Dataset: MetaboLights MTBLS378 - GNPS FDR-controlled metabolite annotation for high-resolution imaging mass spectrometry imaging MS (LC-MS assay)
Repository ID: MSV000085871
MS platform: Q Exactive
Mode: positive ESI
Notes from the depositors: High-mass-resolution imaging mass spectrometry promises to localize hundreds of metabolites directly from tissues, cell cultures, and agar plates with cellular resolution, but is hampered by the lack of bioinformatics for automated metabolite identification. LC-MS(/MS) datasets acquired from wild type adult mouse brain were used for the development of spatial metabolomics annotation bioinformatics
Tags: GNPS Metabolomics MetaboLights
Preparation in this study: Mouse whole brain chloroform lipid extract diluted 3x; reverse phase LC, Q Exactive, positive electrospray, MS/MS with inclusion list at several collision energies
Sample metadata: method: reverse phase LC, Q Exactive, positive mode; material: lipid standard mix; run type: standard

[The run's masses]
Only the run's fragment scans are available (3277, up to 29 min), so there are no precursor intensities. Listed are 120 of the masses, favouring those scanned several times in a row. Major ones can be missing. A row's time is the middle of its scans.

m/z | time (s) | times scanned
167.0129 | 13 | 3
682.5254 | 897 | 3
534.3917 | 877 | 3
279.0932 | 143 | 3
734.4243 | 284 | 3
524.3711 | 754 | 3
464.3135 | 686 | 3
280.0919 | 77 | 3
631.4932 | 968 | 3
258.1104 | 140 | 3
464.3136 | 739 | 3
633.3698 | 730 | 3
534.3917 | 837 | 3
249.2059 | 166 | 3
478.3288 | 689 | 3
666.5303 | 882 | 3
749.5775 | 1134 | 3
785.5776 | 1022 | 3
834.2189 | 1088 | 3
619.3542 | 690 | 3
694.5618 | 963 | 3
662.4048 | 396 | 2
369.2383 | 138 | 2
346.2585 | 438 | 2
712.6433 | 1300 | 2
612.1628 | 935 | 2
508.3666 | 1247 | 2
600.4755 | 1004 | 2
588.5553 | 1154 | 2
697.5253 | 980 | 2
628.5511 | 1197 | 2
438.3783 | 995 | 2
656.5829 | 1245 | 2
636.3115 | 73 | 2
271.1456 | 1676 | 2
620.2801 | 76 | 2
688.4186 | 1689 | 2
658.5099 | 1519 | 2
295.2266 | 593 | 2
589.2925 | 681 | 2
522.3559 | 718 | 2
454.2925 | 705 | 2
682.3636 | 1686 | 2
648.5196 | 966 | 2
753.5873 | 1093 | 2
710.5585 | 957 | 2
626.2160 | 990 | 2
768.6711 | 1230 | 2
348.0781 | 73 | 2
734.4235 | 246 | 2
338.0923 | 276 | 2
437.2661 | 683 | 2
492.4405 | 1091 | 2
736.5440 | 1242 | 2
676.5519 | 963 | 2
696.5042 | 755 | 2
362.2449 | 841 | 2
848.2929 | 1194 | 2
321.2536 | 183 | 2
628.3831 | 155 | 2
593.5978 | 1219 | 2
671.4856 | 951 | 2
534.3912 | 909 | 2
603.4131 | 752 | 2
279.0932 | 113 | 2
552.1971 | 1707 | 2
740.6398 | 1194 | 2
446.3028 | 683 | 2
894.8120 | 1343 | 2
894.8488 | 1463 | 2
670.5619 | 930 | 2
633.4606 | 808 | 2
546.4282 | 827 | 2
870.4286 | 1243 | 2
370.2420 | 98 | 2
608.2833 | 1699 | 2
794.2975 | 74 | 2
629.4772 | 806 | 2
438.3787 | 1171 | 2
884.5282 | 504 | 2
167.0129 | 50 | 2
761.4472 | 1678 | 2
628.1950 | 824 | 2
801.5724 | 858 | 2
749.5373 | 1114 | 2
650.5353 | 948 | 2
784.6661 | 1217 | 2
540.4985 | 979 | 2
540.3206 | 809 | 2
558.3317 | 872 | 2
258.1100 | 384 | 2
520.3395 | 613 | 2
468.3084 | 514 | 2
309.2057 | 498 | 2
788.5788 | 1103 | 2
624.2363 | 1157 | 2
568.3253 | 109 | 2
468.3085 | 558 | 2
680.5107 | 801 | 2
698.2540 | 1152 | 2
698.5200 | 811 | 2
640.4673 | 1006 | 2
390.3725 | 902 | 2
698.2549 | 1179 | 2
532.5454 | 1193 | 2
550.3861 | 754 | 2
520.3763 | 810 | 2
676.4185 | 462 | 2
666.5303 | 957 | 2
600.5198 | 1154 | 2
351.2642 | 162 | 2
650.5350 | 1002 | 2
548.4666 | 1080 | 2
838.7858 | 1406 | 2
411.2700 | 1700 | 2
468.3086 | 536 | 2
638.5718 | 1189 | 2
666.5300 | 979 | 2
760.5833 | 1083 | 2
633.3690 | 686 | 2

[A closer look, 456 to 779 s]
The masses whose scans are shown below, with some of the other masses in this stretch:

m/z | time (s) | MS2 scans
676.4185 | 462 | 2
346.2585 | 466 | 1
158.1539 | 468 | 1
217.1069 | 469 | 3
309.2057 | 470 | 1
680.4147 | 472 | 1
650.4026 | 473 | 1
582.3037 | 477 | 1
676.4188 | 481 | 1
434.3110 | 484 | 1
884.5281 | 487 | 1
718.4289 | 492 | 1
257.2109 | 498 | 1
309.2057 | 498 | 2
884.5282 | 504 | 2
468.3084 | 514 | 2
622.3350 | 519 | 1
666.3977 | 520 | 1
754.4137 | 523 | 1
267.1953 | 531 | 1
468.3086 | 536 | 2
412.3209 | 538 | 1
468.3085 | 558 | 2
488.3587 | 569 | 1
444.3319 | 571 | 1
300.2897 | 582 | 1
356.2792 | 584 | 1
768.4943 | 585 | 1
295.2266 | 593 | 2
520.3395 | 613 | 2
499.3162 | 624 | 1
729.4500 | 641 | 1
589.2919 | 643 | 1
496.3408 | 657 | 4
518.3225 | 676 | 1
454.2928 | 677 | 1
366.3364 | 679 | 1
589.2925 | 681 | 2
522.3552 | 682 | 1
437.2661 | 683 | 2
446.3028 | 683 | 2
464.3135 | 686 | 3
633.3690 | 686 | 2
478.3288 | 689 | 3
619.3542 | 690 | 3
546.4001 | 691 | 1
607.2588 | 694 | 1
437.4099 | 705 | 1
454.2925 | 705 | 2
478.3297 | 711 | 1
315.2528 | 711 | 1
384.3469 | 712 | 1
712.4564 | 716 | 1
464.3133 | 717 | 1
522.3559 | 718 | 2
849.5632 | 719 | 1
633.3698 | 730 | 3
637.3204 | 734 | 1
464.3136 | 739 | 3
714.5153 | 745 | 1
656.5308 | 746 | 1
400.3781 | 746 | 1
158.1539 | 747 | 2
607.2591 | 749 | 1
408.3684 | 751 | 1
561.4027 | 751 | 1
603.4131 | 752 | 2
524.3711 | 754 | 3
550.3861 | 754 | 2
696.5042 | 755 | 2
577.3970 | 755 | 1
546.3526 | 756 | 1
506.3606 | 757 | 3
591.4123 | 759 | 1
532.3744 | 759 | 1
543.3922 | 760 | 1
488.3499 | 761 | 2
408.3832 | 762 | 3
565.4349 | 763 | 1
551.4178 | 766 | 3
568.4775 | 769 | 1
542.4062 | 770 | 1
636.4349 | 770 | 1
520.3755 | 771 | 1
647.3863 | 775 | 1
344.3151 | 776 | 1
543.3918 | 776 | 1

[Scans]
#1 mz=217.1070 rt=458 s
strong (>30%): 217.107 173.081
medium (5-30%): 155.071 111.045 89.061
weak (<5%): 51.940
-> The ion is C10H17O5+. Estimated probability 0.95.
Chance of each structure: bis(2-hydroxyethyl) hexanedioate, O=C(CCCCC(=O)OCCO)OCCO as [M+H-H2O]+ 0.14; Lactone G (AA-DEG), O=C1CCCCC(=O)OCCOCCO1 as [M+H]+ 0.14; 6-[2-(2-hydroxyethoxy)ethoxy]-6-oxohexanoic acid, O=C(O)CCCCC(=O)OCCOCCO as [M+H-H2O]+ 0.10; other 0.62
Peak assignments: 89.061: C4H9O2+; 111.045: C6H7O2+; 155.071: C8H11O3+ loss of C2H6O2; 173.081: C8H13O4+ loss of C2H4O; 217.107: precursor

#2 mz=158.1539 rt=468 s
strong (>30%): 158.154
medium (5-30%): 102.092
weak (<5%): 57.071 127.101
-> Likely formula C9H19NO ([M+H]+, ion C9H20NO+). Estimated probability 0.91.
Chance of each structure for C9H19NO [M+H]+: N-tert-butyl-2,2-dimethylpropanamide, CC(C)(C)NC(=O)C(C)(C)C 0.13; 3-(tert-butylamino)pentan-2-one, CCC(NC(C)(C)C)C(C)=O 0.06; other 0.81
Peak assignments: 57.071: C4H9+; 102.092: C5H12NO+ loss of C4H8; 158.154: precursor

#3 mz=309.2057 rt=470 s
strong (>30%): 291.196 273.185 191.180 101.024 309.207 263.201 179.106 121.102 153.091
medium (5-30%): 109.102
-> The ion is C18H29O4+. Estimated probability 0.98.
Peak assignments: 101.024: C4H5O3+; 109.102: C8H13+; 121.102: C9H13+; 153.091: C9H13O2+; 191.180: C14H23+; 263.201: C17H27O2+ loss of CH2O2; 273.185: C18H25O2+ loss of 2 H2O; 291.196: C18H27O3+ loss of H2O; 309.207: precursor

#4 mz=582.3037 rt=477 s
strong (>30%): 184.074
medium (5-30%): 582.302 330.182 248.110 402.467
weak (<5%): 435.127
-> Tentative formulas, best first: C31H45NNaO8+ 0.31. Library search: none.

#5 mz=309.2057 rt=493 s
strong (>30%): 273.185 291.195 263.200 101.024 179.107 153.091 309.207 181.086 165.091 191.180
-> The ion is C18H29O4+. Estimated probability 0.95.
Peak assignments: 101.024: C4H5O3+; 153.091: C9H13O2+; 165.091: C10H13O2+; 179.107: C11H15O2+; 181.086: C10H13O3+; 191.180: C14H23+; 263.200: C17H27O2+ loss of CH2O2; 273.185: C18H25O2+ loss of 2 H2O; 291.195: C18H27O3+ loss of H2O; 309.207: precursor

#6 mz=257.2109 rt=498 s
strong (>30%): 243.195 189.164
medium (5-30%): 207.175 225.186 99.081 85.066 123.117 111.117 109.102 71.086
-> The ion is C15H29O3+. Estimated probability 0.99. Likely class: Fatty Acyls.
Peak assignments: 71.086: C5H11+; 85.066: C5H9O+; 99.081: C6H11O+; 109.102: C8H13+; 111.117: C8H15+; 123.117: C9H15+; 189.164: C14H21+; 207.175: C14H23O+; 225.186: C14H25O2+ loss of CH4O; 243.195: C14H27O3+ loss of CH2

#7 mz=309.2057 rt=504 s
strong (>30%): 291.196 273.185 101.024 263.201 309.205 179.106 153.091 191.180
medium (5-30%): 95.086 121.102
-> The ion is C18H29O4+. Estimated probability 0.98.
Peak assignments: 95.086: C7H11+; 101.024: C4H5O3+; 121.102: C9H13+; 153.091: C9H13O2+; 179.106: C11H15O2+; 191.180: C14H23+; 263.201: C17H27O2+ loss of CH2O2; 273.185: C18H25O2+ loss of 2 H2O; 291.196: C18H27O3+ loss of H2O; 309.205: precursor

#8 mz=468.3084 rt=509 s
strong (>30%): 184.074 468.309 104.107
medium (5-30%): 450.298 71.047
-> Fragments are those of a lysophosphatidylcholine. Mass fits LPC 14:0, C22H46NO7P, as [M+H]+.
Peak assignments: 104.107: C5H14NO+; 450.298: C22H45NO6P+ loss of H2O; 468.309: precursor

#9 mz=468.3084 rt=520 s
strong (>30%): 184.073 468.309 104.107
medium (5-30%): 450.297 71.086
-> Fragments are those of a lysophosphatidylcholine. Mass fits LPC 14:0, C22H46NO7P, as [M+H]+.
Peak assignments: 71.086: C5H11+; 104.107: C5H14NO+; 450.297: C22H45NO6P+ loss of H2O; 468.309: precursor

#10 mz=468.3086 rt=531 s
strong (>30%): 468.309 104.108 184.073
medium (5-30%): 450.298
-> Level 3: LPC 14:0 | C22H46NO7P | [M+H]+.
Peak assignments: 104.108: C5H14NO+; 450.298: C22H45NO6P+ loss of H2O; 468.309: precursor

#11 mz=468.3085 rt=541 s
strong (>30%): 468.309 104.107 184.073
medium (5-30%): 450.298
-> Fragments are those of a lysophosphatidylcholine. Mass fits LPC 14:0, C22H46NO7P, as [M+H]+.
Peak assignments: 104.107: C5H14NO+; 450.298: C22H45NO6P+ loss of H2O; 468.309: precursor

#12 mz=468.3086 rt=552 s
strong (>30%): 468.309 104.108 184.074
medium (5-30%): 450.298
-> The ion is C22H47NO7P+. Estimated probability 1.00. Likely class: Glycerophospholipids.
Peak assignments: 104.108: C5H14NO+; 450.298: C22H45NO6P+ loss of H2O; 468.309: precursor

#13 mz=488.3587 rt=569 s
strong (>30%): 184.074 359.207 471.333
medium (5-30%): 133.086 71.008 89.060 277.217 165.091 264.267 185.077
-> Losses from the precursor: NH3 to 471.333. Small ions: 133.086 C6H13O3+, 89.060 C4H9O2+. No confident formula. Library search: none.

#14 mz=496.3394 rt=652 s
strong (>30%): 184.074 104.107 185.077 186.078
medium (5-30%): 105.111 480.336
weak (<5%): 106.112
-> Lipid: LPC 16:0 (C24H50NO7P, [M+H]+).
Peak assignments: 104.107: C5H14NO+

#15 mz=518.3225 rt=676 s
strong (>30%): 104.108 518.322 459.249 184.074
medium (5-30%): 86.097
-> Lipid LPC 16:0 (C24H50NO7P, [M+Na]+); chains and positions are not fixed. Estimated probability 0.94.
Peak assignments: 86.097: C5H12N+; 104.108: C5H14NO+; 459.249: C21H41NaO7P+ loss of C3H9N; 518.322: precursor

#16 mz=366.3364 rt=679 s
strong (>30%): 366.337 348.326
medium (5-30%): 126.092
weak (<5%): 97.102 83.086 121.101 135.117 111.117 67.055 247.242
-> The ion is C23H44NO2+. Estimated probability 0.99.
Peak assignments: 83.086: C6H11+; 97.102: C7H13+; 111.117: C8H15+; 121.101: C9H13+; 126.092: C7H12NO+; 135.117: C10H15+; 348.326: C23H42NO+ loss of H2O; 366.337: precursor

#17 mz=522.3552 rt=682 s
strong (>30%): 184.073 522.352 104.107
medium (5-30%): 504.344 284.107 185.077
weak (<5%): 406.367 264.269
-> lysophosphatidylcholine; LPC 18:1; C26H52NO7P; [M+H]+.
Peak assignments: 104.107: C5H14NO+; 504.344: C26H51NO6P+ loss of H2O; 522.352: precursor

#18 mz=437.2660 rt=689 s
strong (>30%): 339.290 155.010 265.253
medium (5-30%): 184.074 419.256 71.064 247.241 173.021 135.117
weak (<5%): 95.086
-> Level 3: C21H41O7P | [M+H]+ | LPA 18:1 or isomer. (lysophosphatidic acid).
Peak assignments: 95.086: C7H11+; 135.117: C10H15+; 155.010: C3H8O5P+; 173.021: C3H10O6P+; 265.253: C18H33O+; 339.290: C21H39O3+ loss of H3PO4

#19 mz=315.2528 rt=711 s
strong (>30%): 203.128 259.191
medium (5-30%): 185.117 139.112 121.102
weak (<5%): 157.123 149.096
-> C18H34O4, seen as [M+H]+. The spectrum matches Dibutyl sebacate, CCCCOC(=O)CCCCCCCCC(=O)OCCCC (MSI level 2). Belongs to Fatty Acyls.
Peak assignments: 121.102: C9H13+; 139.112: C9H15O+; 149.096: C10H13O+; 157.123: C9H17O2+ from *CCCCC(=O)OCCCC; 185.117: C10H17O3+; 203.128: C10H19O4+; 259.191: C14H27O4+ from *OC(=O)CCCCCCCCC(=O)OCCCC

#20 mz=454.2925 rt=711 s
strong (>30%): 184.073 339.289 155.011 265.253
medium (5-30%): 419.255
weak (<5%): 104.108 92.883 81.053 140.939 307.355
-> Lipid: LPC 13:0 (C21H44NO7P, [M+H]+). The spectrum gives chain length, not branching or attachment site.
Peak assignments: 104.108: C5H14NO+; 155.011: C3H8O5P+; 265.253: C18H33O+

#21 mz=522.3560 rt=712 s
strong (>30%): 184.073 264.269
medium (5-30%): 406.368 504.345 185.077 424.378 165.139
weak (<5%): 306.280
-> The ion is C26H53NO7P+. Estimated probability 1.00. Likely class: Glycerophospholipids.
Peak assignments: 264.269: C18H34N+; 306.280: C20H36NO+; 424.378: C26H50NO3+ loss of H3PO4; 504.345: C26H51NO6P+ loss of H2O

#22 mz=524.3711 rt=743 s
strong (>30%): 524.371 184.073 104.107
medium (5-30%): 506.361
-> Level 3: LPC 18:0 | C26H54NO7P | [M+H]+.
Peak assignments: 104.107: C5H14NO+; 506.361: C26H53NO6P+ loss of H2O; 524.371: precursor

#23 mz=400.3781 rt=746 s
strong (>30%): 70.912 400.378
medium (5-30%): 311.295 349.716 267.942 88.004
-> Tentative composition C24H50NO3+. Some main peaks are unassigned, so the spectrum may be mixed.

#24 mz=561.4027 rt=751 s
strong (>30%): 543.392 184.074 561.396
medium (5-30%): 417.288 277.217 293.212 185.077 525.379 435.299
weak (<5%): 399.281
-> Losses from the precursor: H2O to 543.392. Tentative formulas, best first: C29H58N2O6P+ 0.20. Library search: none.

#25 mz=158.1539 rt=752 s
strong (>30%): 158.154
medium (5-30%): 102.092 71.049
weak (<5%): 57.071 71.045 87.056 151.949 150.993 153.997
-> Likely formula C9H19NO ([M+H]+, ion C9H20NO+). Estimated probability 0.89.
Peak assignments: 57.071: C4H9+; 71.049: C4H7O+ loss of C5H13N; 102.092: C5H12NO+ loss of C4H8; 158.154: precursor

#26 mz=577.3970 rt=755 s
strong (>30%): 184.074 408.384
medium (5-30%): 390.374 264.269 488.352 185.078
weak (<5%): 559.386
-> Tentative formulas, best first: C29H58N2O7P+ 0.17. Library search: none.

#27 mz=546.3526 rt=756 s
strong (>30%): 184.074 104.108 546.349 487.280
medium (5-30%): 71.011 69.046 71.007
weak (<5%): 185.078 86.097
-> This mass peaks at the same time as that of scan 22, and together they fit one molecule, C26H54NO7P, as [M+H]+ there and [M+Na]+ here. So this ion is probably C26H54NNaO7P+.
Peak assignments: 71.011: CH4NaO2+; 86.097: C5H12N+; 104.108: C5H14NO+; 487.280: C23H45NaO7P+ loss of C3H9N; 546.349: precursor

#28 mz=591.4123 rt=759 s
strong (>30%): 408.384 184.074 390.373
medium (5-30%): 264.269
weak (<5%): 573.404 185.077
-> Tentative composition C30H60N2O7P+. Another ion of the same compound would help confirm this. Estimated probability 0.88.
Peak assignments: 264.269: C18H34N+; 390.373: C26H48NO+; 408.384: C26H50NO2+; 573.404: C30H58N2O6P+ loss of H2O

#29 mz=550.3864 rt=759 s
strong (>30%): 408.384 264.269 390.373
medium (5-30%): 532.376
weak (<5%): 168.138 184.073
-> Likely formula C28H56NO7P ([M+H]+, ion C28H57NO7P+). Estimated probability 0.97. Likely class: Organic phosphoric acids and derivatives.
Chance of each structure for C28H56NO7P [M+H]+: CCCCCCCCCCCCCC=CC(O)C(COP(=O)(O)OCCO)NC(=O)CCCCCCC (in silico) 0.13; other 0.87
Peak assignments: 168.138: C10H18NO+; 264.269: C18H34N+; 390.373: C26H48NO+; 408.384: C26H50NO2+; 532.376: C28H55NO6P+ loss of H2O

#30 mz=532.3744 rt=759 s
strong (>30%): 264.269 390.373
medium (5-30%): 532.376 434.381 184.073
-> Tentative composition C28H55NO6P+. Estimated probability 0.65.
Chance of each structure for C28H54NO6P [M+H]+: CCCCCCCCCCCCCC=CC(O)C(COP1(=O)OCCO1)NC(=O)CCCCCCC 0.41; other 0.59
Peak assignments: 264.269: C18H34N+; 390.373: C26H48NO+; 532.376: precursor

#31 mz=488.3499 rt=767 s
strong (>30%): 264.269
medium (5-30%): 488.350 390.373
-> Probably CerP 26:1;O2, C26H52NO6P, as [M+H-H2O]+. Estimated probability 0.87.
Peak assignments: 264.269: C18H34N+; 390.373: C26H48NO+ loss of H3PO4; 488.350: precursor

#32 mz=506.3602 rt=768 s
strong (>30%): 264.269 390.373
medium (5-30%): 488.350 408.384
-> Probably CerP 26:1;O2, C26H52NO6P, as [M+H]+. Estimated probability 0.80.
Peak assignments: 264.269: C18H34N+; 408.384: C26H50NO2+ loss of H3PO4; 488.350: C26H51NO5P+ loss of H2O

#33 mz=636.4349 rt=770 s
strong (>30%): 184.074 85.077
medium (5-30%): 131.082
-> Small ions: 131.082 C5H11N2O2+, 85.077 C4H9N2+. No confident formula. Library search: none.

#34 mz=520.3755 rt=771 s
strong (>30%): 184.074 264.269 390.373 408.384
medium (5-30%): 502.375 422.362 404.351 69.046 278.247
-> Tentative composition C27H55NO6P+. Estimated probability 0.63.
Peak assignments: 264.269: C18H34N+; 390.373: C26H48NO+; 408.384: C26H50NO2+

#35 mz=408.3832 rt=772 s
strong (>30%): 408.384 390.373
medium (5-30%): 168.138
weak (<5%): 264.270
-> The ion is C26H50NO2+. Estimated probability 0.99.
Peak assignments: 168.138: C10H18NO+; 390.373: C26H48NO+ loss of H2O; 408.384: precursor

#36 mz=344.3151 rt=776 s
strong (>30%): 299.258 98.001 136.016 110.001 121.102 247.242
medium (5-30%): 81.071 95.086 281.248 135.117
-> Losses from the precursor: C2H7N to 299.258. Small ions: 135.117 C10H15+, 121.102 C9H13+, 95.086 C7H11+, 81.071 C6H9+. No confident formula. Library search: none.

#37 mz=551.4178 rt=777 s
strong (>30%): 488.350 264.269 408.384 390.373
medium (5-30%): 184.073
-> Tentative composition C28H60N2O6P+. Estimated probability 0.67.
Chance of each structure for C28H56NO6P [M+NH4]+: CCCCCCCCCCCCCC=CC(O)C(COP(=O)(O)OCC)NC(=O)CCCCCCC (in silico) 0.09; other 0.91
Peak assignments: 264.269: C18H34N+; 390.373: C26H48NO+; 408.384: C26H50NO2+; 488.350: C26H51NO5P+

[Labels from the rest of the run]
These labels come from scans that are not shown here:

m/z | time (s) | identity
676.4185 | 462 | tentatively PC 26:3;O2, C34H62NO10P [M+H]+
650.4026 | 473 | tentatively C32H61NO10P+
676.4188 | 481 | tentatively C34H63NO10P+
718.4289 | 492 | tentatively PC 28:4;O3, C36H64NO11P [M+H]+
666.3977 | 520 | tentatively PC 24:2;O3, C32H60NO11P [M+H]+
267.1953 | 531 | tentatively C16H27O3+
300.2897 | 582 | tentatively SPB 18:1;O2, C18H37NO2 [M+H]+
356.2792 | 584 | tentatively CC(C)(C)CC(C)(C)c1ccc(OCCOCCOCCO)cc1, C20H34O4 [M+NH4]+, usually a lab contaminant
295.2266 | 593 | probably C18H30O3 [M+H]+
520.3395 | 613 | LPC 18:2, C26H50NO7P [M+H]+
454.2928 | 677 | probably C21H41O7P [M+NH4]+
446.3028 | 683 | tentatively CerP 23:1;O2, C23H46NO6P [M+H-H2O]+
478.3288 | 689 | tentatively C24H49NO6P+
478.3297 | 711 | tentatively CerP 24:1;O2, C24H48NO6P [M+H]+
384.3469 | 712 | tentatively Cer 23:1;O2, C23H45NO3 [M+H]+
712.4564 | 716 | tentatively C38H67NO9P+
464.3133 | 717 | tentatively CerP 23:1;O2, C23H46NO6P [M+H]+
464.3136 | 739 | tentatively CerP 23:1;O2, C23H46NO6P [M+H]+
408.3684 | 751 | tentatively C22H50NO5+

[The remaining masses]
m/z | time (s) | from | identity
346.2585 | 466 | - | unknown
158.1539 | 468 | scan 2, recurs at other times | probably C9H19NO [M+H]+ (perhaps background, or a peak's tail)
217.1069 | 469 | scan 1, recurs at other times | C10H17O5+ (perhaps background, or a peak's tail)
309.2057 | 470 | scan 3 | C18H29O4+
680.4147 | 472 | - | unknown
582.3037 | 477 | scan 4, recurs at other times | unknown (perhaps background, or a peak's tail)
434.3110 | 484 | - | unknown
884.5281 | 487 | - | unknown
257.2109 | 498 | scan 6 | C15H29O3+
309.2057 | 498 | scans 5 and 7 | C18H29O4+
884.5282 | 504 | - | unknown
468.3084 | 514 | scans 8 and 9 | LPC 14:0, C22H46NO7P [M+H]+
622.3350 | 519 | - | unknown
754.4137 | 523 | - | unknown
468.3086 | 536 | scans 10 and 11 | LPC 14:0, C22H46NO7P [M+H]+
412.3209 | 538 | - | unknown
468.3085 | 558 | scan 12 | C22H47NO7P+
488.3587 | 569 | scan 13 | unknown
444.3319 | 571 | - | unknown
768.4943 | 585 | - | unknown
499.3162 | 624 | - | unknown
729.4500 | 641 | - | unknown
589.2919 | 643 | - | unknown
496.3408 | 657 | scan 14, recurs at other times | LPC 16:0, C24H50NO7P [M+H]+ (perhaps background, or a peak's tail)
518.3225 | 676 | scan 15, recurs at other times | LPC 16:0, C24H50NO7P [M+Na]+ (perhaps background, or a peak's tail)
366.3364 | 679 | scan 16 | C23H44NO2+
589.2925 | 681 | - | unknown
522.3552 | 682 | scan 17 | LPC 18:1, C26H52NO7P [M+H]+
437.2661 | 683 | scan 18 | tentatively LPA 18:1 or an isomer, C21H41O7P [M+H]+
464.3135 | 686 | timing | probably [M+H]+ of the molecule that gives 446.3028 (tentatively CerP 23:1;O2)
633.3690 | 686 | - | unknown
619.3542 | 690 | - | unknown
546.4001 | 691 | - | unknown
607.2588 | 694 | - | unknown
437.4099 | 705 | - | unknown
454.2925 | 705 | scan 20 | LPC 13:0, C21H44NO7P [M+H]+
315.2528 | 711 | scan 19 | putatively Dibutyl sebacate, C18H34O4 [M+H]+, usually a lab contaminant
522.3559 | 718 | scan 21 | C26H53NO7P+
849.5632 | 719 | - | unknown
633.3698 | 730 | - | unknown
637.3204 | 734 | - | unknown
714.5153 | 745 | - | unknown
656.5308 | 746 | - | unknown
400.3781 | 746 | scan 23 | tentatively C24H50NO3+ (the spectrum may be mixed)
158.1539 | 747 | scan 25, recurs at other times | probably C9H19NO [M+H]+ (perhaps background, or a peak's tail)
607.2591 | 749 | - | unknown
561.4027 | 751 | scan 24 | unknown
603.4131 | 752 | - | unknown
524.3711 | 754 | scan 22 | LPC 18:0, C26H54NO7P [M+H]+
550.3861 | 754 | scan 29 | probably C28H56NO7P [M+H]+
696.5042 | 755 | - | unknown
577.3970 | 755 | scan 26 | unknown
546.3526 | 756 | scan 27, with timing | probably [M+Na]+ of the molecule that gives 524.3711 (LPC 18:0)
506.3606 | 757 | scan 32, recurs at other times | likely CerP 26:1;O2, C26H52NO6P [M+H]+, often an added standard (perhaps background, or a peak's tail)
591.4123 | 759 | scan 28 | tentatively C30H60N2O7P+
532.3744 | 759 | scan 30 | tentatively C28H55NO6P+
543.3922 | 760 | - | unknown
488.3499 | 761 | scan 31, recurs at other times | likely CerP 26:1;O2, C26H52NO6P [M+H-H2O]+, often an added standard (perhaps background, or a peak's tail)
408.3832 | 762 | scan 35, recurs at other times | C26H50NO2+ (perhaps background, or a peak's tail)
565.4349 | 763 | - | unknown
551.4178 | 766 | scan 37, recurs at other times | tentatively C28H60N2O6P+ (perhaps background, or a peak's tail)
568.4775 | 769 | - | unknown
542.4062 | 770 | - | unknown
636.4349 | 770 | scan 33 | unknown
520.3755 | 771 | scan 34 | tentatively C27H55NO6P+
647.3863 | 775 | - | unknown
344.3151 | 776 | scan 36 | unknown
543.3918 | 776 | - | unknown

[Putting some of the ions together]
- At 683 s, 2 masses probably come from one molecule, tentatively CerP 23:1;O2 (C23H46NO6P): 446.3028 [M+H-H2O]+ and 464.3135 [M+H]+.
- At 754 s, 2 masses probably come from one molecule, LPC 18:0 (C26H54NO7P): 524.3711 [M+H]+ and 546.3526 [M+Na]+.